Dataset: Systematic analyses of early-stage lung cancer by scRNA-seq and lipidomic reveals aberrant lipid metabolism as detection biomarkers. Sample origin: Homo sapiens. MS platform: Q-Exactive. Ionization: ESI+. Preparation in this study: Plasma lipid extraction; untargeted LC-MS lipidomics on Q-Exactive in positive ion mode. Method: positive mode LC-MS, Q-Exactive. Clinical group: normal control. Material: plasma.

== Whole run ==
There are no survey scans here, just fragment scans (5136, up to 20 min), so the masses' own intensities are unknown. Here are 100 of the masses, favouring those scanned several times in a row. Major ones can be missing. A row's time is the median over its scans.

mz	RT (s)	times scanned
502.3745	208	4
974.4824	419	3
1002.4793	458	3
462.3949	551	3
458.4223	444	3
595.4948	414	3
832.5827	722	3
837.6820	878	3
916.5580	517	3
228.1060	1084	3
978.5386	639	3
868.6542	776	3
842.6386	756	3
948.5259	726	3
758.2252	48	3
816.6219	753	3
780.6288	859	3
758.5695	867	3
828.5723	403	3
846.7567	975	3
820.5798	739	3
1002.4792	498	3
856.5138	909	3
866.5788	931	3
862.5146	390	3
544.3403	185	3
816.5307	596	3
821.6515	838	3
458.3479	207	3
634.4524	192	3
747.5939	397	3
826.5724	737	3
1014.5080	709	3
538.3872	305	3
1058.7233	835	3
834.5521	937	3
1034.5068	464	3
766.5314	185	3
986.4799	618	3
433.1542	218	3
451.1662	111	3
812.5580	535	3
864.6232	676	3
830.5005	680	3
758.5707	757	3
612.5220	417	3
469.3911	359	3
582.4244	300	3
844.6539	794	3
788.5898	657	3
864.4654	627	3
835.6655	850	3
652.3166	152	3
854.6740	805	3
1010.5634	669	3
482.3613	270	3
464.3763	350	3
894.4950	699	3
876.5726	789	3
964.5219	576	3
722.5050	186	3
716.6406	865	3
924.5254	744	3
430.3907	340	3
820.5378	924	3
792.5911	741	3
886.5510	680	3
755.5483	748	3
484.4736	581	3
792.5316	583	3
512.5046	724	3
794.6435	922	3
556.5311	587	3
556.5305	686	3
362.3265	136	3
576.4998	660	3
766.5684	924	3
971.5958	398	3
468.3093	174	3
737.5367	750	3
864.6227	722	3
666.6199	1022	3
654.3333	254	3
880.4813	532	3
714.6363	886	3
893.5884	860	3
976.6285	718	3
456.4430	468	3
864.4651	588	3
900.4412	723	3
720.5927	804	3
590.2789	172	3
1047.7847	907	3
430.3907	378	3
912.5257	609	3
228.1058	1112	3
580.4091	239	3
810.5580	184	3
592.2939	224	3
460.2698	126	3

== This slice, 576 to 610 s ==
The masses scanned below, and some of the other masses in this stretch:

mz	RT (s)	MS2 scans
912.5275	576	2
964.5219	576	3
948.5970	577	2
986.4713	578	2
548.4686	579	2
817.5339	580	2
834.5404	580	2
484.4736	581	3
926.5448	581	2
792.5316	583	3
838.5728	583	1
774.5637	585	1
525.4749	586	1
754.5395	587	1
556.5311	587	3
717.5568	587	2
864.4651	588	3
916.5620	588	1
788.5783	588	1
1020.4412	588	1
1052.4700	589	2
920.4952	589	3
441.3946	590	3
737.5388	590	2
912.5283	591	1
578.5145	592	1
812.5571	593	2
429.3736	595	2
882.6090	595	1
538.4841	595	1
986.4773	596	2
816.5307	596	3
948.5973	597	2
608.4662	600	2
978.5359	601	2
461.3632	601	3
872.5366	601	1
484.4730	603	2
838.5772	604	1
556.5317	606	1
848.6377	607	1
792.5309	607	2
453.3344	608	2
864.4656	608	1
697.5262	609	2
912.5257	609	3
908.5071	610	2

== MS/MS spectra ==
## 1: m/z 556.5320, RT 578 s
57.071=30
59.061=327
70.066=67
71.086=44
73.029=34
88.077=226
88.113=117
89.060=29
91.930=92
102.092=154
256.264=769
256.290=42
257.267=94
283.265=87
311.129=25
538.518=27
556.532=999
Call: Best ion formula, uncertain: C34H70NO4+.
Annotated peaks: 556.532 C34H70NO4+ (precursor); 283.265 C18H35O2+; 256.264 C16H34NO+; 73.029 C3H5O2+; 71.086 C5H11+

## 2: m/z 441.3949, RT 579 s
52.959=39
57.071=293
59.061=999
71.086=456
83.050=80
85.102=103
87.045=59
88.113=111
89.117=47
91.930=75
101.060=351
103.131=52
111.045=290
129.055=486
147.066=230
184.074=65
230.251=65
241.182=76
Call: Likely formula C27H52O4 ([M+H]+, ion C27H53O4+). Class: Fatty Acyls.
Annotated peaks: 241.182 C14H25O3+; 147.066 C6H11O4+; 129.055 C6H9O3+; 111.045 C6H7O2+; 101.060 C5H9O2+; 87.045 C4H7O2+; 85.102 C6H13+; 83.050 C5H7O+; 71.086 C5H11+; 57.071 C4H9+
Ranked candidates for C27H52O4 [M+H]+: CCCCCCCCCCCCCOC(=O)CCCCC(=O)OCCCCCCCC (in silico) (0.14); none of these (0.86)

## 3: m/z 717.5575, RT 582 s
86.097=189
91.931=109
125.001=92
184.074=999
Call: Best ion formula, uncertain: C39H78N2O7P+.
Annotated peaks: 125.001 C2H6O4P+; 86.097 C5H12N+

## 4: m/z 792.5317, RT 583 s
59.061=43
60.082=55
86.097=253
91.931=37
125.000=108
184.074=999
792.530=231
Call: Low-mass fragments fit 86.097 C5H12N+, 60.082 C3H10N+.

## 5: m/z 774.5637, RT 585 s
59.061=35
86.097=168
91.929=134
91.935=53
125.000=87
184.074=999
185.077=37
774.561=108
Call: Probably PC 34:2;O, C42H80NO9P, as [M+H]+.
Annotated peaks: 774.561 C42H81NO9P+ (precursor); 125.000 C2H6O4P+; 86.097 C5H12N+

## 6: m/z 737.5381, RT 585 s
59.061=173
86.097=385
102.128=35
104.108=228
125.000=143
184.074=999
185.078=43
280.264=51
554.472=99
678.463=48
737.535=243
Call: Low-mass fragments fit 104.108 C5H14NO+, 86.097 C5H12N+, 59.061 C2H7N2+.

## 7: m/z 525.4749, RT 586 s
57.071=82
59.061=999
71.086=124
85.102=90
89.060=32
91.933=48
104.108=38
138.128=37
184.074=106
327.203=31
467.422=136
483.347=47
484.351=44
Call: Low-mass fragments fit 85.102 C6H13+, 71.086 C5H11+, 59.061 C2H7N2+, 57.071 C4H9+. Tentative formulas, best first: C30H61N4O3+ 0.18.

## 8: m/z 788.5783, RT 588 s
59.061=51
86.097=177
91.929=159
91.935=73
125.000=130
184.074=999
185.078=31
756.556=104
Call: Best ion formula, uncertain: C43H83NO9P+.
Annotated peaks: 756.556 C42H79NO8P+ loss of CH4O; 125.000 C2H6O4P+; 86.097 C5H12N+

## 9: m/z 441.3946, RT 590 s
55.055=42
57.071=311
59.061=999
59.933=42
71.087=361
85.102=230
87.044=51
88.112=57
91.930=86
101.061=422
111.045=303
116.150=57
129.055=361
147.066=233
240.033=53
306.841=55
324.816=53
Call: Likely formula C27H52O4 ([M+H]+, ion C27H53O4+).
Annotated peaks: 147.066 C6H11O4+; 129.055 C6H9O3+; 111.045 C6H7O2+; 101.061 C5H9O2+; 87.044 C4H7O2+; 85.102 C6H13+; 71.087 C5H11+; 57.071 C4H9+; 55.055 C4H7+
Ranked candidates for C27H52O4 [M+H]+: CCCCCCCCCCCCCOC(=O)CCCCC(=O)OCCCCCCCC (in silico) (0.14); none of these (0.86)

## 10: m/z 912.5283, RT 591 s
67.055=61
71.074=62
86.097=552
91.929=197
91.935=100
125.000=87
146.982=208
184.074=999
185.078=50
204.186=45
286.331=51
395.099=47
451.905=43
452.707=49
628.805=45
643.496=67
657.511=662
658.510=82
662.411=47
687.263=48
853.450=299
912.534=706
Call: Low-mass fragments fit 86.097 C5H12N+, 67.055 C5H7+.

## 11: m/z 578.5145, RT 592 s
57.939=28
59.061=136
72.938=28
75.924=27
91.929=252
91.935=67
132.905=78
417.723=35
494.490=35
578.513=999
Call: Best ion formula, uncertain: C34H69NNaO4+. This ion alone may not settle the call.

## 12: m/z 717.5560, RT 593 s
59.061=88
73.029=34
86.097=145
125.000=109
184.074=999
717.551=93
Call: Best ion formula, uncertain: C39H78N2O7P+.
Annotated peaks: 717.551 C39H78N2O7P+ (precursor); 86.097 C5H12N+; 59.061 C2H7N2+

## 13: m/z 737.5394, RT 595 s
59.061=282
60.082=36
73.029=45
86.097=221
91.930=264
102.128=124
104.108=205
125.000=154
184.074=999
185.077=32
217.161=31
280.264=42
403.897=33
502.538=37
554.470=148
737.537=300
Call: Low-mass fragments fit 104.108 C5H14NO+, 102.128 C6H16N+, 86.097 C5H12N+, 59.061 C2H7N2+.

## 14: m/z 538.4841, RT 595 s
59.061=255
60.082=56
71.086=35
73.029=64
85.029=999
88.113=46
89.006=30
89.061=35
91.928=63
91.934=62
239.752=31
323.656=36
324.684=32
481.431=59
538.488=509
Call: Composition C33H64NO4+; not identified further. Class: Fatty Acyls.
Annotated peaks: 538.488 C33H64NO4+ (precursor); 88.113 C5H14N+; 85.029 C4H5O2+; 73.029 C3H5O2+; 60.082 C3H10N+

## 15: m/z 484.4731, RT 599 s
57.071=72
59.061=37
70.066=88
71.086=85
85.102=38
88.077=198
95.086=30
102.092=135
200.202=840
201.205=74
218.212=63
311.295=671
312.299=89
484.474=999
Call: Best ion formula, uncertain: C30H62NO3+. A better scan would help confirm this.
Annotated peaks: 484.474 C30H62NO3+ (precursor); 311.295 C20H39O2+; 218.212 C12H28NO2+; 200.202 C12H26NO+; 85.102 C6H13+; 71.086 C5H11+; 57.071 C4H9+

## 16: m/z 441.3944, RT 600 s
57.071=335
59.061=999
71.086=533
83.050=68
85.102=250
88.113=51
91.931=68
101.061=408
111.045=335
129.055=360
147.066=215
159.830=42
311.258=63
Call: Likely formula C27H52O4 ([M+H]+, ion C27H53O4+). Class: Fatty Acyls.
Annotated peaks: 311.258 C19H35O3+; 147.066 C6H11O4+; 129.055 C6H9O3+; 111.045 C6H7O2+; 101.061 C5H9O2+; 85.102 C6H13+; 83.050 C5H7O+; 71.086 C5H11+; 57.071 C4H9+
Ranked candidates for C27H52O4 [M+H]+: CCCCCCCCCCCCCOC(=O)CCCCC(=O)OCCCCCCCC (in silico) (0.14); none of these (0.86)

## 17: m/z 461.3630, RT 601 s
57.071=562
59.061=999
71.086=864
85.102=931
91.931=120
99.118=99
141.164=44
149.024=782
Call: Composition C29H49O4+; not identified further.
Annotated peaks: 149.024 C8H5O3+; 141.164 C10H21+; 99.118 C7H15+; 85.102 C6H13+; 71.086 C5H11+; 57.071 C4H9+

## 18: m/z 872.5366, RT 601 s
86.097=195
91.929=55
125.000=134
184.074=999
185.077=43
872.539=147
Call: Best ion formula, uncertain: C47H80NNaO10P+. This ion alone may not settle the call.
Annotated peaks: 872.539 C47H80NNaO10P+ (precursor); 86.097 C5H12N+

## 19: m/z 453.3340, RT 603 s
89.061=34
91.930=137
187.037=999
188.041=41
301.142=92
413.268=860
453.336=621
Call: Best ion formula, uncertain: C28H46NaO3+. This ion alone may not settle the call.
Annotated peaks: 453.336 C28H46NaO3+ (precursor); 187.037 C9H8NaO3+

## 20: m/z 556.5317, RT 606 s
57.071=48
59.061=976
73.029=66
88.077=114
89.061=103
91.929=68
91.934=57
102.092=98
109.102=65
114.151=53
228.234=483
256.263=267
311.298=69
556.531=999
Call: Best ion formula, uncertain: C34H70NO4+. A better scan would help confirm this.
Annotated peaks: 556.531 C34H70NO4+ (precursor); 311.298 C20H39O2+; 256.263 C16H34NO+; 228.234 C14H30NO+; 109.102 C8H13+; 73.029 C3H5O2+; 57.071 C4H9+

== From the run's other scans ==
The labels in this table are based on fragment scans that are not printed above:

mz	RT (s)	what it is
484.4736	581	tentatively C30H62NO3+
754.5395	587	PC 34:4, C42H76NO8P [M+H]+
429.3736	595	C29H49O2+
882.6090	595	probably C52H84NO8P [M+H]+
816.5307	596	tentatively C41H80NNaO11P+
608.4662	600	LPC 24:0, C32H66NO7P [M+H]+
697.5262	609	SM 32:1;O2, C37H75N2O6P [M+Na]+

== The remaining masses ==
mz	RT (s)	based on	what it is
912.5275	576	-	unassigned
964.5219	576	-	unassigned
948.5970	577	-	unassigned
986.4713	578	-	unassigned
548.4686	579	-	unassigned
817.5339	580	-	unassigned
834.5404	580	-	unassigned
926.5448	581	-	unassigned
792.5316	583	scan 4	unassigned
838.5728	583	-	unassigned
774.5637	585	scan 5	likely PC 34:2;O, C42H80NO9P [M+H]+
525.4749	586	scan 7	unassigned
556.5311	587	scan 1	tentatively C34H70NO4+
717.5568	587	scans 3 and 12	tentatively C39H78N2O7P+
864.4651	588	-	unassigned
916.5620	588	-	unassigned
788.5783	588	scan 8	tentatively C43H83NO9P+
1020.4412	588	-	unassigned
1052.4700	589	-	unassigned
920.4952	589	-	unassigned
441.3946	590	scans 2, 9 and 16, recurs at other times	probably C27H52O4 [M+H]+ (perhaps background, or a peak's tail)
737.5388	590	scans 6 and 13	unassigned
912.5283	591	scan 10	unassigned
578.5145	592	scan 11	tentatively C34H69NNaO4+
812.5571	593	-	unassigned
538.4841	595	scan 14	C33H64NO4+
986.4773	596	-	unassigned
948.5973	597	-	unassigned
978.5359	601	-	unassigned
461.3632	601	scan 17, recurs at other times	C29H49O4+ (perhaps background, or a peak's tail)
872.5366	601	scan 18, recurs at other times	tentatively C47H80NNaO10P+ (perhaps background, or a peak's tail)
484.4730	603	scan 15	tentatively C30H62NO3+
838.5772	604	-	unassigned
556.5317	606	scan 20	tentatively C34H70NO4+
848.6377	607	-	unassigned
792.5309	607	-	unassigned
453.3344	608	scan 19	tentatively C28H46NaO3+
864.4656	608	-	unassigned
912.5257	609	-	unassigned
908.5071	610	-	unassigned